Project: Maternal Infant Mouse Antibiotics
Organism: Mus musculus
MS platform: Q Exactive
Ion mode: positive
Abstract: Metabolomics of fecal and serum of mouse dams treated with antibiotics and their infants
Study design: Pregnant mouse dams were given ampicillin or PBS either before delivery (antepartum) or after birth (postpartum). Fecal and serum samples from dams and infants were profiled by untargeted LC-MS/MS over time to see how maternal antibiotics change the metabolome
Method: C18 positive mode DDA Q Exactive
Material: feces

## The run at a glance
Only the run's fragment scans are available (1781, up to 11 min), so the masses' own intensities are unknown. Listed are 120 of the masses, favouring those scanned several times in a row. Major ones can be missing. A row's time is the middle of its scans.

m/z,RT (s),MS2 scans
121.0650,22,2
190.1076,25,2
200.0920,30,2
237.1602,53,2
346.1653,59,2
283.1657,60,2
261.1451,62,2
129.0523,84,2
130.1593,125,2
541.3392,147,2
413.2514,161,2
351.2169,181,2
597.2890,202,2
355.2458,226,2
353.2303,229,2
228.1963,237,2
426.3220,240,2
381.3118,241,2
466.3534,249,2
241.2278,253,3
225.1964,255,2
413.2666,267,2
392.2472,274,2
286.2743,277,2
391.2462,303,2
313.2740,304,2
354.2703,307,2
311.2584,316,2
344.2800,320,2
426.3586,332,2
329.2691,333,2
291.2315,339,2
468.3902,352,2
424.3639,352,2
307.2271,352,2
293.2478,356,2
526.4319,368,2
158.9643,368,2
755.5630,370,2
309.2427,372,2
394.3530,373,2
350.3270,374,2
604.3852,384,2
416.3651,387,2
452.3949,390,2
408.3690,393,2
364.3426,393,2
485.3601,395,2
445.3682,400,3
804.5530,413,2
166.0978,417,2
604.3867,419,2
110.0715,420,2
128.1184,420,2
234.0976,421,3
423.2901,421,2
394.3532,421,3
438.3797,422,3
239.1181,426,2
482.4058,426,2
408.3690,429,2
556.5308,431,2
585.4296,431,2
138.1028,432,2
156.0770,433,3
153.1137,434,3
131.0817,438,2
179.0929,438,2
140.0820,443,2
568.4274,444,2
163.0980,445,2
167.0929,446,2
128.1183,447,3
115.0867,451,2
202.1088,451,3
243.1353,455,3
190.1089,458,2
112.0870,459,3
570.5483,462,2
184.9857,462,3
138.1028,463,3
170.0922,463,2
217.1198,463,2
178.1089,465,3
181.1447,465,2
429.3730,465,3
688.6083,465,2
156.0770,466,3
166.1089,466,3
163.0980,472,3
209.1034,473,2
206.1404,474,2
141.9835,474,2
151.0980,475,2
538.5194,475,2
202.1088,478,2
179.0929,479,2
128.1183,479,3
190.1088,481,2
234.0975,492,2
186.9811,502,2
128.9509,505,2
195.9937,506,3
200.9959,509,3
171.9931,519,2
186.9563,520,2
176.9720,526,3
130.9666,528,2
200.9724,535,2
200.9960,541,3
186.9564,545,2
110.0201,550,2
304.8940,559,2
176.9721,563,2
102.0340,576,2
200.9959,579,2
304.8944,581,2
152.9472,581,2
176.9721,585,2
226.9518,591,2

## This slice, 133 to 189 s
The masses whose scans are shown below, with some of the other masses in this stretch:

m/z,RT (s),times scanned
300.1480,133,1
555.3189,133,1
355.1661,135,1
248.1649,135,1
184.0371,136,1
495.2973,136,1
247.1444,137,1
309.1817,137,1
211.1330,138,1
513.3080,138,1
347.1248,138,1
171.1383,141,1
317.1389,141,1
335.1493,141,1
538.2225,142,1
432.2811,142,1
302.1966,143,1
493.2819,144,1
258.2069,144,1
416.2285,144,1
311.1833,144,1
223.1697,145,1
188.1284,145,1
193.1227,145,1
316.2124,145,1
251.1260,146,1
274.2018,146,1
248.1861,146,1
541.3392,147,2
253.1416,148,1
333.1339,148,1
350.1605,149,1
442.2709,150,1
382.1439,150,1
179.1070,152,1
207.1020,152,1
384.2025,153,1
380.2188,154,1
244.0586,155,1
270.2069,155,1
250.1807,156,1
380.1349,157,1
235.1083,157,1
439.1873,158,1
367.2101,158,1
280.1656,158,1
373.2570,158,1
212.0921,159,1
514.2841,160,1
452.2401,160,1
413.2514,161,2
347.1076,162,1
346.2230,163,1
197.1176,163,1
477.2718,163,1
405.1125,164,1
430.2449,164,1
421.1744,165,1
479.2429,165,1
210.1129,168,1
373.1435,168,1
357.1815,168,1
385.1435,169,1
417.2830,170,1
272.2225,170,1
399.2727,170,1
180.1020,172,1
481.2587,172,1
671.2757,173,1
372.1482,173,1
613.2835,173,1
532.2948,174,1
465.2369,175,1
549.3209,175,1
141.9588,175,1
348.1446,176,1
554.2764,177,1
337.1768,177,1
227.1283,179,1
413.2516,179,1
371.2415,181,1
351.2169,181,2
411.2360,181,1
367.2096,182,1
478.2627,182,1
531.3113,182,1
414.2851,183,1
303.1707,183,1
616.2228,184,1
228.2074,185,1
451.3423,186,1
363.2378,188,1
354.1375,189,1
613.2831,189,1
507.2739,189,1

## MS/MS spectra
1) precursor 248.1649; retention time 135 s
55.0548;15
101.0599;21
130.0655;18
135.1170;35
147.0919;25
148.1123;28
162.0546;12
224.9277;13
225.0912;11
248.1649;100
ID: Tentative composition C15H22NO2+. Confidence 0.69.
Peak assignments:
- 248.1649: C15H22NO2+ (precursor)
- 162.0546: C9H8NO2+ loss of C6H14
- 148.1123: C10H14N+
- 135.1170: C10H15+
- 130.0655: C9H8N+
- 101.0599: C5H9O2+
- 55.0548: C4H7+

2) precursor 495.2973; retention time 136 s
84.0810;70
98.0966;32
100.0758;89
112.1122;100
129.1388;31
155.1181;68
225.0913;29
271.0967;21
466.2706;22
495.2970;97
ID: Ion C28H39N4O4+, likely [M+H]+ of C28H38N4O4; structure open. Confidence 0.96. Likely class: Macrolactams.
Peak assignments:
- 495.2970: C28H39N4O4+ (precursor)
- 466.2706: C27H36N3O4+ loss of CH3N
- 271.0967: C16H15O4+
- 225.0913: C15H13O2+
- 155.1181: C8H15N2O+
- 129.1388: C7H17N2+
- 112.1122: C7H14N+
- 100.0758: C5H10NO+
- 98.0966: C6H12N+
- 84.0810: C5H10N+
Candidates for C28H38N4O4 [M+H]+, with the chance of each:
- O=C1CC2NCCCNCCCCN(CCCN1)C(=O)CCc1ccc(O)c(c1)Oc1ccc2cc1 (in silico) (0.17)
- O=C1CC2NCCCNCCCCN(CCCN1)C(=O)C(Cc1ccc(O)cc1)c1cc2ccc1O (in silico) (0.03)
- other (0.80)

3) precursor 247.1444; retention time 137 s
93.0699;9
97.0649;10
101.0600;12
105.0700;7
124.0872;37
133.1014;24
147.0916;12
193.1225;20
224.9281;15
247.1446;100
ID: Small ions: 147.0916 C9H11N2+, 133.1014 C10H13+, 124.0872 C6H10N3+, 105.0700 C8H9+, 101.0600 C5H9O2+, 97.0649 C6H9O+, 93.0699 C7H9+.

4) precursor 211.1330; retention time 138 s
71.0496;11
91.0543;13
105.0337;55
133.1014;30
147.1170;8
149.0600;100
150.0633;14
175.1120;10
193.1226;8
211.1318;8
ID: Composition C12H19O3+; not identified further. Confidence 1.00.
Peak assignments:
- 211.1318: C12H19O3+ (precursor)
- 193.1226: C12H17O2+ loss of H2O
- 175.1120: C12H15O+ loss of 2 H2O
- 149.0600: C9H9O2+
- 147.1170: C11H15+ loss of CH2O2 + H2O
- 133.1014: C10H13+ loss of C2H6O3
- 105.0337: C7H5O+
- 91.0543: C7H7+
- 71.0496: C4H7O+

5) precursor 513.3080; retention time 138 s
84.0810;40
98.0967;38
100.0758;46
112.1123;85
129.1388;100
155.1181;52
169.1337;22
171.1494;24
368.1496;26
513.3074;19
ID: Composition C28H41N4O5+; not identified further. This ion alone may not settle the call. Confidence 0.91.
Peak assignments:
- 513.3074: C28H41N4O5+ (precursor)
- 368.1496: C21H22NO5+
- 171.1494: C9H19N2O+
- 169.1337: C9H17N2O+
- 155.1181: C8H15N2O+
- 129.1388: C7H17N2+
- 112.1123: C7H14N+
- 100.0758: C5H10NO+
- 98.0967: C6H12N+
- 84.0810: C5H10N+

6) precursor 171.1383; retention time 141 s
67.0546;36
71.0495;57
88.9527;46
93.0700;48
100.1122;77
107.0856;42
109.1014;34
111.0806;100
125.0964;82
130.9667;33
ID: Ion C10H19O2+, likely [M+H]+ of C10H18O2; structure open. Confidence 0.96.
Peak assignments:
- 125.0964: C8H13O+ loss of C2H6O
- 111.0806: C7H11O+ loss of C3H8O
- 109.1014: C8H13+ loss of C2H6O2
- 107.0856: C8H11+
- 93.0700: C7H9+
- 71.0495: C4H7O+
- 67.0546: C5H7+

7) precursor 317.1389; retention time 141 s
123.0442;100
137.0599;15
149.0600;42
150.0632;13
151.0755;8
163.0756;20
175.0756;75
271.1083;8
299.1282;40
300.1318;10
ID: Composition C18H21O5+; not identified further. Confidence 0.92.
Peak assignments:
- 299.1282: C18H19O4+ loss of H2O
- 175.0756: C11H11O2+
- 163.0756: C10H11O2+
- 151.0755: C9H11O2+
- 149.0600: C9H9O2+
- 137.0599: C8H9O2+
- 123.0442: C7H7O2+

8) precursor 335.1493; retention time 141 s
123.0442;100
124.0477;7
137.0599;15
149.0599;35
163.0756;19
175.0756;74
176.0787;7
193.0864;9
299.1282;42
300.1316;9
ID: Ion C18H23O6+, likely [M+H]+ of C18H22O6; structure open. Confidence 0.93.
Peak assignments:
- 299.1282: C18H19O4+ loss of 2 H2O
- 193.0864: C11H13O3+
- 175.0756: C11H11O2+
- 163.0756: C10H11O2+
- 149.0599: C9H9O2+
- 137.0599: C8H9O2+
- 123.0442: C7H7O2+

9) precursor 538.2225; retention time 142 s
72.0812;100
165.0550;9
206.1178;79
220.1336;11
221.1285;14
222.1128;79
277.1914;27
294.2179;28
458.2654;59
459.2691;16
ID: Ion C25H36N3O8S+, likely [M+H]+ of C25H35N3O8S; structure open. Confidence 0.93.
Peak assignments:
- 458.2654: C25H36N3O5+ loss of SO3
- 294.2179: C16H28N3O2+
- 277.1914: C16H25N2O2+
- 222.1128: C12H16NO3+
- 221.1285: C12H17N2O2+
- 220.1336: C13H18NO2+
- 206.1178: C12H16NO2+
- 165.0550: C9H9O3+
- 72.0812: C4H10N+

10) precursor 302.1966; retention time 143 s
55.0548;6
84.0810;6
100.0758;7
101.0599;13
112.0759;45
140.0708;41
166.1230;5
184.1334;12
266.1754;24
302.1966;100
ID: Ion C15H28NO5+, likely [M+H]+ of C15H27NO5; structure open. Confidence 0.91.
Peak assignments:
- 302.1966: C15H28NO5+ (precursor)
- 266.1754: C15H24NO3+ loss of 2 H2O
- 184.1334: C10H18NO2+
- 166.1230: C10H16NO+
- 140.0708: C7H10NO2+
- 112.0759: C6H10NO+
- 101.0599: C5H9O2+
- 100.0758: C5H10NO+
- 84.0810: C5H10N+
- 55.0548: C4H7+

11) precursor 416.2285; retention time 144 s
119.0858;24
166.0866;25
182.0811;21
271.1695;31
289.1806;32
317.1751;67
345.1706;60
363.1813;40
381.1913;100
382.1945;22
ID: Composition C20H34NO8+; not identified further. Confidence 0.98.
Peak assignments:
- 381.1913: C20H29O7+ loss of H2O + NH3
- 363.1813: C20H27O6+ loss of 2 H2O + NH3
- 345.1706: C20H25O5+
- 317.1751: C19H25O4+
- 289.1806: C18H25O3+
- 271.1695: C18H23O2+
- 182.0811: C9H12NO3+
- 166.0866: C9H12NO2+
- 119.0858: C9H11+

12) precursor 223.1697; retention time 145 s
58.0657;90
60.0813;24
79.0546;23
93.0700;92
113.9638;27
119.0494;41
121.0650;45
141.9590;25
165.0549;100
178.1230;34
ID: Tentative composition C14H23O2+. Some main peaks are unassigned, so the spectrum may be mixed.

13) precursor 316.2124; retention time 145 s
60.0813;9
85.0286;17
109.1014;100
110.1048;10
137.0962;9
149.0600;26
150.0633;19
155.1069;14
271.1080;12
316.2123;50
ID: Composition C16H30NO5+; not identified further. Confidence 0.92. Likely class: Fatty Acyls.
Peak assignments:
- 316.2123: C16H30NO5+ (precursor)
- 155.1069: C9H15O2+
- 149.0600: C9H9O2+
- 137.0962: C9H13O+
- 109.1014: C8H13+
- 85.0286: C4H5O2+
- 60.0813: C3H10N+

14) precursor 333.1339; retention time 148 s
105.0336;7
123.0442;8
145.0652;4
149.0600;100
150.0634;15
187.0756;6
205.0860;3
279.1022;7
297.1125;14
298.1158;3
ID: Tentative composition C18H21O6+. Confidence 0.82.
Peak assignments:
- 297.1125: C18H17O4+ loss of 2 H2O
- 279.1022: C18H15O3+ loss of 3 H2O
- 187.0756: C12H11O2+
- 149.0600: C9H9O2+
- 123.0442: C7H7O2+
- 105.0336: C7H5O+

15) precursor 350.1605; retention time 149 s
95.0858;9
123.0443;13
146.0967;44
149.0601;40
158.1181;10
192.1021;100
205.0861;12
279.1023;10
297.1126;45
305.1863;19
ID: Composition C18H24NO6+; not identified further. Confidence 0.99.
Peak assignments:
- 297.1126: C18H17O4+ loss of 2 H2O + NH3
- 279.1023: C18H15O3+
- 205.0861: C12H13O3+
- 192.1021: C11H14NO2+
- 158.1181: C8H16NO2+
- 149.0601: C9H9O2+
- 123.0443: C7H7O2+
- 95.0858: C7H11+

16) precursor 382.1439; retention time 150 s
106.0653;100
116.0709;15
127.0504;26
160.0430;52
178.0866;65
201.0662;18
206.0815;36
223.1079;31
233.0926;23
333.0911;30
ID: Ion C17H24N3O5S+, likely [M+H]+ of C17H23N3O5S; structure open. Confidence 0.79. Likely class: Carboxylic acids and derivatives.
Peak assignments:
- 333.0911: C16H17N2O4S+
- 233.0926: C12H13N2O3+
- 223.1079: C11H15N2O3+
- 206.0815: C11H12NO3+
- 201.0662: C11H9N2O2+
- 178.0866: C10H12NO2+
- 160.0430: C6H10NO2S+
- 127.0504: C5H7N2O2+
- 116.0709: C5H10NO2+
- 106.0653: C7H8N+
Candidates for C17H23N3O5S [M+H]+, with the chance of each:
- COC(=O)C(NC(=O)C(N)c1ccccc1)C1NC(C(=O)O)C(C)(C)S1 (in silico) (0.14)
- other (0.86)

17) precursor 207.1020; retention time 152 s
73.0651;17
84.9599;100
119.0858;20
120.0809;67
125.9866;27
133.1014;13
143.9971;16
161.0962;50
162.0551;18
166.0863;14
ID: Losses from the precursor: CH2O2 to 161.0962, C2H2O3 to 133.1014. Small ions: 133.1014 C10H13+, 119.0858 C9H11+, 73.0651 C4H9O+.

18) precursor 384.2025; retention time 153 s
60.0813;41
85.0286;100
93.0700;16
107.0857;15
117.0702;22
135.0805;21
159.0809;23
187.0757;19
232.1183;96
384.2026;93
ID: Ion C19H30NO7+, likely [M+H]+ of C19H29NO7; structure open. Confidence 0.91. Likely class: Fatty Acyls.
Peak assignments:
- 384.2026: C19H30NO7+ (precursor)
- 232.1183: C10H18NO5+
- 187.0757: C12H11O2+
- 159.0809: C11H11O+
- 135.0805: C9H11O+
- 117.0702: C9H9+
- 107.0857: C8H11+
- 93.0700: C7H9+
- 85.0286: C4H5O2+
- 60.0813: C3H10N+

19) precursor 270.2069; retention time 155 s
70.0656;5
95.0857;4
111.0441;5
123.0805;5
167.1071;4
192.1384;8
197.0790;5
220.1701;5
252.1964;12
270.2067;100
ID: Composition C15H28NO3+; not identified further. Confidence 0.98.
Peak assignments:
- 270.2067: C15H28NO3+ (precursor)
- 252.1964: C15H26NO2+ loss of H2O
- 220.1701: C14H22NO+
- 192.1384: C12H18NO+
- 167.1071: C10H15O2+
- 123.0805: C8H11O+
- 111.0441: C6H7O2+
- 95.0857: C7H11+
- 70.0656: C4H8N+

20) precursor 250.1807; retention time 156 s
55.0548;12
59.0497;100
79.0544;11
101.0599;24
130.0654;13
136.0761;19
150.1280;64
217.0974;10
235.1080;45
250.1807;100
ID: Composition C15H24NO2+; not identified further. Confidence 1.00.
Peak assignments:
- 250.1807: C15H24NO2+ (precursor)
- 150.1280: C10H16N+
- 136.0761: C8H10NO+
- 130.0654: C9H8N+
- 101.0599: C5H9O2+
- 79.0544: C6H7+
- 59.0497: C3H7O+
- 55.0548: C4H7+

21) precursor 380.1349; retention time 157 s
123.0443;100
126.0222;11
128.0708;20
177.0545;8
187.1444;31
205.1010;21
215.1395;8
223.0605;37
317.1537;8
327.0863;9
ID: Small ions: 128.0708 C6H10NO2+, 123.0443 C7H7O2+.

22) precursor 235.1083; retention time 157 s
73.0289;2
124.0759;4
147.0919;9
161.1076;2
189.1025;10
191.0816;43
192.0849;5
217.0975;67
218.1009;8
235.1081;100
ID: Composition C12H15N2O3+; not identified further. Confidence 1.00.
Peak assignments:
- 235.1081: C12H15N2O3+ (precursor)
- 217.0975: C12H13N2O2+ loss of H2O
- 191.0816: C10H11N2O2+ loss of C2H4O
- 189.1025: C11H13N2O+ loss of CH2O2
- 147.0919: C9H11N2+ loss of C3H4O3
- 124.0759: C7H10NO+

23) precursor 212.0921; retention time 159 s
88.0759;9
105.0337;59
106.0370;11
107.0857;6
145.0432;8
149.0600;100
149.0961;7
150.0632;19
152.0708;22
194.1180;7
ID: Composition C10H14NO4+; not identified further. Confidence 0.99.
Peak assignments:
- 152.0708: C8H10NO2+ loss of C2H4O2
- 149.0600: C9H9O2+ loss of CH5NO2
- 107.0857: C8H11+
- 105.0337: C7H5O+

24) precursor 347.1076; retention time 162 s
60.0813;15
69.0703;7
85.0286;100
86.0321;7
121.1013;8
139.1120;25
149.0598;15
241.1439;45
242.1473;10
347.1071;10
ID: Small ions: 139.1120 C9H15O+, 121.1013 C9H13+, 85.0286 C4H5O2+, 69.0703 C5H9+, 60.0813 C3H10N+. Often a marker: 85.0286 (the acylcarnitine marker); isomers are possible.

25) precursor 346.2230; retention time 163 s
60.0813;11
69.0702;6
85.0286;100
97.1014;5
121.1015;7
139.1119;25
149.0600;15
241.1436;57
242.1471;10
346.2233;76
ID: Lipid: CAR 10:1;O2 (C17H31NO6, [M+H]+).
Peak assignments:
- 346.2233: C17H32NO6+ (precursor)
- 241.1436: C13H21O4+
- 149.0600: C9H9O2+
- 139.1119: C9H15O+
- 121.1015: C9H13+
- 97.1014: C7H13+
- 85.0286: C4H5O2+
- 69.0702: C5H9+
- 60.0813: C3H10N+

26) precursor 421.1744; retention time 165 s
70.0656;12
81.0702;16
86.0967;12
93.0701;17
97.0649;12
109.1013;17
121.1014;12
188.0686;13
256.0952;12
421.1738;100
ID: Tentative composition C22H26N2NaO5+. This ion alone may not settle the call. Confidence 0.56.
Peak assignments:
- 421.1738: C22H26N2NaO5+ (precursor)
- 256.0952: C13H15NNaO3+
- 188.0686: C9H11NNaO2+
- 121.1014: C9H13+
- 109.1013: C8H13+
- 97.0649: C6H9O+
- 93.0701: C7H9+
- 86.0967: C5H12N+
- 81.0702: C6H9+
- 70.0656: C4H8N+

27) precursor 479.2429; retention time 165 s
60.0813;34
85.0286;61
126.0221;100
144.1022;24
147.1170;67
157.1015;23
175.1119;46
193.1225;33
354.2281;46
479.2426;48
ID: Ranked ion formulas (unconfirmed): C21H39N2O8S+, score 0.62. If C21H39N2O8S+: fragment formulas: 354.2281 C19H32NO5+, 193.1225 C12H17O2+, 175.1119 C12H15O+, 157.1015 C12H13+, 147.1170 C11H15+, 144.1022 C7H14NO2+, 126.0221 C2H8NO3S+, 85.0286 C4H5O2+, 60.0813 C3H10N+.

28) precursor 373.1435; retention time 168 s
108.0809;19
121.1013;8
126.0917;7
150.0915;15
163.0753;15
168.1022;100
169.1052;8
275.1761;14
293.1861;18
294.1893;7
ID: Ranked ion formulas (unconfirmed): C16H25N2O6S+, score 0.51. The first would be C16H24N2O6S as [M+H]+. If C16H25N2O6S+: assigned product ions: 293.1861 C16H25N2O3+, 275.1761 C16H23N2O2+, 168.1022 C9H14NO2+, 163.0753 C10H11O2+, 150.0915 C9H12NO+, 126.0917 C7H12NO+, 121.1013 C9H13+, 108.0809 C7H10N+. Losses from the precursor: SO3 to 293.1861.

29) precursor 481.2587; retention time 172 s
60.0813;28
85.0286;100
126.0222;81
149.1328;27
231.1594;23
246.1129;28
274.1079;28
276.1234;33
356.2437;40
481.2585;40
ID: Ion C21H41N2O8S+, likely [M+H]+ of C21H40N2O8S; structure open. Confidence 0.90. Likely class: Fatty Acyls.
Peak assignments:
- 481.2585: C21H41N2O8S+ (precursor)
- 356.2437: C19H34NO5+
- 246.1129: C14H16NO3+
- 231.1594: C12H23O4+
- 149.1328: C11H17+
- 126.0222: C2H8NO3S+
- 85.0286: C4H5O2+
- 60.0813: C3H10N+
Candidates for C21H40N2O8S [M+H]+, with the chance of each:
- C[N+](C)(C)CC(CC(=O)[O-])OC(=O)CCCCCCCCCCC(=O)NCCS(=O)(=O)O (in silico) (0.22)
- other (0.78)

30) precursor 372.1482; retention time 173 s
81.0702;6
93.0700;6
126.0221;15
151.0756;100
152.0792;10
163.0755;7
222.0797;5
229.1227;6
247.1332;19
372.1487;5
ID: Ion C17H26NO6S+, likely [M+H]+ of C17H25NO6S; structure open. Confidence 0.93. Likely class: Benzopyrans.
Peak assignments:
- 372.1487: C17H26NO6S+ (precursor)
- 247.1332: C15H19O3+
- 229.1227: C15H17O2+
- 222.0797: C8H16NO4S+
- 163.0755: C10H11O2+
- 151.0756: C9H11O2+
- 126.0221: C2H8NO3S+
- 93.0700: C7H9+
- 81.0702: C6H9+
Candidates for C17H25NO6S [M+H]+, with the chance of each:
- Cc1c(O)cc2c(c1C)OC(C)(CCC(=O)NCCS(=O)(=O)O)CC2 (in silico) (0.20)
- other (0.80)

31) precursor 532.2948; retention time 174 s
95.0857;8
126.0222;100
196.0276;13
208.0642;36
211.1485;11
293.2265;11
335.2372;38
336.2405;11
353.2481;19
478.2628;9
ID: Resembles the [M+H]+ spectrum of Taurocholic acid (CC(CCC(O)=NCCS(=O)(=O)O)C1CCC2C3C(O)CC4CC(O)CCC4(C)C3CC(O)C12C, m/z 516.2990); the precursor differs by +O. That gives C26H45NO8S ([M+H]+). Treat the relationship as a lead only.
Peak assignments:
- 478.2628: C26H40NO5S+ loss of 3 H2O
- 353.2481: C24H33O2+
- 335.2372: C24H31O+
- 211.1485: C16H19+
- 208.0642: C7H14NO4S+
- 126.0222: C2H8NO3S+
- 95.0857: C7H11+

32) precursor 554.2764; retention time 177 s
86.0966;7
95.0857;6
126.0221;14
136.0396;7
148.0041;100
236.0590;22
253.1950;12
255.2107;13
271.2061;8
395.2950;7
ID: Appears at about the same time as scan 31, and the two masses fit one molecule, C26H45NO8S, as [M+H]+ there and [M+Na]+ here. So this ion is probably C26H45NNaO8S+.
Peak assignments:
- 271.2061: C19H27O+
- 255.2107: C19H27+
- 253.1950: C19H25+
- 236.0590: C8H14NO5S+
- 136.0396: C7H6NO2+
- 126.0221: C2H8NO3S+
- 95.0857: C7H11+
- 86.0966: C5H12N+
Candidates for C26H45NO8S [M+Na]+, with the chance of each:
- CC(CC(O)C(=O)NCCS(=O)(=O)O)C1CC(O)C2C3C(O)CC4CC(O)CCC4(C)C3CCC12C (0.05)
- CC(C(O)CC(=O)NCCS(=O)(=O)O)C1CCC2C3C(O)CC4CC(O)CCC4(C)C3CC(O)C12C (in silico) (0.05)
- CC(CC(O)C(=O)NCCS(=O)(=O)O)C1C(O)CC2C3C(O)CC4CC(O)CCC4(C)C3CCC21C (in silico) (0.04)
- other (0.86)

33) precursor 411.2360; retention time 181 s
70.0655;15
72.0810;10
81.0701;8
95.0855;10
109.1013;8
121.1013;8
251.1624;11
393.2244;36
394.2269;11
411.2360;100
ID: Losses from the precursor: H2O to 393.2244. Small ions: 121.1013 C9H13+, 109.1013 C8H13+, 95.0855 C7H11+, 81.0701 C6H9+, 72.0810 C4H10N+, 70.0655 C4H8N+. Often a marker: 70.0655 (proline immonium); isomers are possible.

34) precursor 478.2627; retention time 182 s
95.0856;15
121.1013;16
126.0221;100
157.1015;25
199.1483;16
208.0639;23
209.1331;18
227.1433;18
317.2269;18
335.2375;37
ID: Composition C26H40NO5S+; not identified further. Confidence 0.99. Likely class: Steroids and steroid derivatives.
Peak assignments:
- 335.2375: C24H31O+
- 317.2269: C24H29+
- 227.1433: C16H19O+
- 209.1331: C16H17+
- 208.0639: C7H14NO4S+
- 199.1483: C15H19+
- 157.1015: C12H13+
- 126.0221: C2H8NO3S+
- 121.1013: C9H13+
- 95.0856: C7H11+

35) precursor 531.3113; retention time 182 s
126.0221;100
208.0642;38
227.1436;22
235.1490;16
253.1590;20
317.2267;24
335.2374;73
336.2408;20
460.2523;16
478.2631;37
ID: Tentative composition C26H47N2O7S+. Confidence 0.67. Likely class: Steroids and steroid derivatives.
Peak assignments:
- 478.2631: C26H40NO5S+ loss of 2 H2O + NH3
- 460.2523: C26H38NO4S+
- 235.1490: C18H19+
- 227.1436: C16H19O+
- 208.0642: C7H14NO4S+
- 126.0221: C2H8NO3S+
Candidates for C26H43NO7S [M+NH4]+, with the chance of each:
- CC(CCC(=O)NCCS(=O)(=O)O)C1CCC2C3C(=O)C(O)C4CC(O)CCC4(C)C3CCC12C (in silico) (0.14)
- other (0.86)

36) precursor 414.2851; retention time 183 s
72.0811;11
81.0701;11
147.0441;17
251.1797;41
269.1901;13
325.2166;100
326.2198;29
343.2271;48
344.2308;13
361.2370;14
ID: Ion C22H40NO6+, likely [M+NH4]+ of C22H36O6; structure open. Confidence 0.90. Likely class: Steroids and steroid derivatives.
Peak assignments:
- 361.2370: C22H33O4+ loss of 2 H2O + NH3
- 343.2271: C22H31O3+
- 325.2166: C22H29O2+
- 269.1901: C19H25O+
- 251.1797: C19H23+
- 147.0441: C9H7O2+
- 81.0701: C6H9+

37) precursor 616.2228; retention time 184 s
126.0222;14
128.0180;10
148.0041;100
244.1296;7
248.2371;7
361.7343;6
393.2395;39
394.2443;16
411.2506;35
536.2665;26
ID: Ion C26H43NNaO10S2+, likely [M+Na]+ of C26H43NO10S2; structure open. Confidence 0.93. Likely class: Steroids and steroid derivatives.
Peak assignments:
- 536.2665: C26H43NNaO7S+ loss of SO3
- 411.2506: C24H36NaO4+
- 248.2371: C17H30N+
- 126.0222: C2H8NO3S+
Candidates for C26H43NO10S2 [M+Na]+, with the chance of each:
- CC(CCC(=O)NCCS(=O)(=O)O)C1CCC2C3C(=O)CC4CC(OS(=O)(=O)O)CCC4(C)C3CC(O)C12C (in silico) (0.07)
- CC(CCC(=O)NCCS(=O)(=O)O)C1CCC2C3C(OS(=O)(=O)O)CC4CC(=O)CCC4(C)C3CC(O)C12C (in silico) (0.04)
- other (0.89)

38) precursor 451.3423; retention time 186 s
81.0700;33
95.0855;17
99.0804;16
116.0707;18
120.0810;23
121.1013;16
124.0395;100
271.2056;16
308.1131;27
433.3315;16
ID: Losses from the precursor: H2O to 433.3315. Small ions: 124.0395 C6H6NO2+, 121.1013 C9H13+, 120.0810 C8H10N+, 116.0707 C5H10NO2+, 99.0804 C6H11O+, 95.0855 C7H11+, 81.0700 C6H9+. Often a marker: 120.0810 (phenylalanine immonium); isomers are possible.

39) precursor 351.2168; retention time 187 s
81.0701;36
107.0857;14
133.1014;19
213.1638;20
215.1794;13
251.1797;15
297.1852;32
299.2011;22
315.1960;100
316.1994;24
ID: Composition C20H31O5+; not identified further. Confidence 1.00.
Peak assignments:
- 315.1960: C20H27O3+ loss of 2 H2O
- 297.1852: C20H25O2+ loss of 3 H2O
- 251.1797: C19H23+
- 215.1794: C16H23+
- 213.1638: C16H21+
- 133.1014: C10H13+
- 107.0857: C8H11+
- 81.0701: C6H9+

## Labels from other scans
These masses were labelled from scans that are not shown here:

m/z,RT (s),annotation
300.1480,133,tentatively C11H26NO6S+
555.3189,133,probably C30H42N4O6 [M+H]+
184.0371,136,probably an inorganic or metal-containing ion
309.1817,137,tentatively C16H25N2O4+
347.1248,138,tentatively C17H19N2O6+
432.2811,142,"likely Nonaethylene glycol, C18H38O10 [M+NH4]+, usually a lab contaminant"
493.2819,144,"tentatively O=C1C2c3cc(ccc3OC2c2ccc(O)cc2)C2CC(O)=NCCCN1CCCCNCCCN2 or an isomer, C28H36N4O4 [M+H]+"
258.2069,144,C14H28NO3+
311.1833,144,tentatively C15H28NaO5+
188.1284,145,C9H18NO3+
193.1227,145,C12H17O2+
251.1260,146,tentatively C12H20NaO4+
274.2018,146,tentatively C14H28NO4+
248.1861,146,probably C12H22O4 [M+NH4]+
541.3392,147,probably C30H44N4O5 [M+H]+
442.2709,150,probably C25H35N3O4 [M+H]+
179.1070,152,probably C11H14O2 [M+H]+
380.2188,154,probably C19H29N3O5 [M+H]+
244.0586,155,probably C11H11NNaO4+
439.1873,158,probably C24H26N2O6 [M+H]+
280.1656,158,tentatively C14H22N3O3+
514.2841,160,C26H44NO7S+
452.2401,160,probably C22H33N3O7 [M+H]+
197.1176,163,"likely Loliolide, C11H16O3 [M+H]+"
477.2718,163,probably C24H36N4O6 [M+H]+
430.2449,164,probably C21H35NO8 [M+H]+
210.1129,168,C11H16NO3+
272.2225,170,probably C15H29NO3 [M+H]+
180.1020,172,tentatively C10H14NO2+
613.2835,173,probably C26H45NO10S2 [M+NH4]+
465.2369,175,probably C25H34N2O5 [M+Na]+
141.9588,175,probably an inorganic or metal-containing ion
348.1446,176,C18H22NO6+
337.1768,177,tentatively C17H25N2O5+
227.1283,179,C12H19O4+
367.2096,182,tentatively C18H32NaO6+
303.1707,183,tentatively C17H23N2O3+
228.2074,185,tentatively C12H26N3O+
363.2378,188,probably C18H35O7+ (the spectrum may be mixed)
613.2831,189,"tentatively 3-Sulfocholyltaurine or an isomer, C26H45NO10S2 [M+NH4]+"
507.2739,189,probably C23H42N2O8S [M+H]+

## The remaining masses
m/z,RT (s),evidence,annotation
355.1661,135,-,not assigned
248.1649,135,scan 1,tentatively C15H22NO2+
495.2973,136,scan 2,probably C28H38N4O4 [M+H]+
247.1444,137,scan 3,not assigned
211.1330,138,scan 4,C12H19O3+
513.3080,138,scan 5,probably C28H41N4O5+
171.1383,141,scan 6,probably C10H18O2 [M+H]+
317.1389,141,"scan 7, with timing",probably [M+H-H2O]+ of the molecule that gives 335.1493 (C18H22O6)
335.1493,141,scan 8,probably C18H22O6 [M+H]+
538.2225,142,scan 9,probably C25H35N3O8S [M+H]+
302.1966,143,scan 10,probably C15H27NO5 [M+H]+
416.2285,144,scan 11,C20H34NO8+
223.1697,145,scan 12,tentatively C14H23O2+ (the spectrum may be mixed)
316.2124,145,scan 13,C16H30NO5+
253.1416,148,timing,probably [M+Na]+ of the molecule that gives 248.1861 (C12H22O4)
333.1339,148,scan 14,tentatively C18H21O6+
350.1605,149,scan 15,C18H24NO6+
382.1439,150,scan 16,probably C17H23N3O5S [M+H]+
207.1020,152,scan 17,not assigned
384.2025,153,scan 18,probably C19H29NO7 [M+H]+
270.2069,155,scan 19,C15H28NO3+
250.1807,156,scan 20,C15H24NO2+
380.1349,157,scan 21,not assigned
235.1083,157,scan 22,C12H15N2O3+
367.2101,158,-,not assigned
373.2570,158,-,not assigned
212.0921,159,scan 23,C10H14NO4+
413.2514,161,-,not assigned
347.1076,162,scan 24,not assigned
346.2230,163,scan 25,"CAR 10:1;O2, C17H31NO6 [M+H]+"
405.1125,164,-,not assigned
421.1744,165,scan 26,tentatively C22H26N2NaO5+
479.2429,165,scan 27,not assigned
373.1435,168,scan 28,not assigned
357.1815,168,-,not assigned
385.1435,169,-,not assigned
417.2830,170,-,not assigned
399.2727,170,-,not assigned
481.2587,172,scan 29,probably C21H40N2O8S [M+H]+
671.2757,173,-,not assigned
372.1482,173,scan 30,probably C17H25NO6S [M+H]+
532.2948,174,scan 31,probably C26H45NO8S [M+H]+
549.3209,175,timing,probably [M+NH4]+ of the molecule that gives 532.2948 (C26H45NO8S)
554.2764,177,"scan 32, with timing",probably [M+Na]+ of the molecule that gives 532.2948 (C26H45NO8S)
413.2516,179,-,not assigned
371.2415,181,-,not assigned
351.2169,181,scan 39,C20H31O5+
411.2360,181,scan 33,not assigned
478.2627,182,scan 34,C26H40NO5S+
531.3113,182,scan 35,tentatively C26H47N2O7S+
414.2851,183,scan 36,probably C22H36O6 [M+NH4]+
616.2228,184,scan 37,probably C26H43NO10S2 [M+Na]+
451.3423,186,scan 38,not assigned
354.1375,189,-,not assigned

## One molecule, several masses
- At 141 s, 2 masses probably come from one molecule, C18H22O6: 335.1493 [M+H]+ and 317.1389 [M+H-H2O]+.
- At 146 s, 2 masses probably come from one molecule, C12H22O4: 248.1861 [M+NH4]+ and 253.1416 [M+Na]+.
- At 174 s, 3 masses probably come from one molecule, C26H45NO8S: 532.2948 [M+H]+, 554.2764 [M+Na]+ and 549.3209 [M+NH4]+.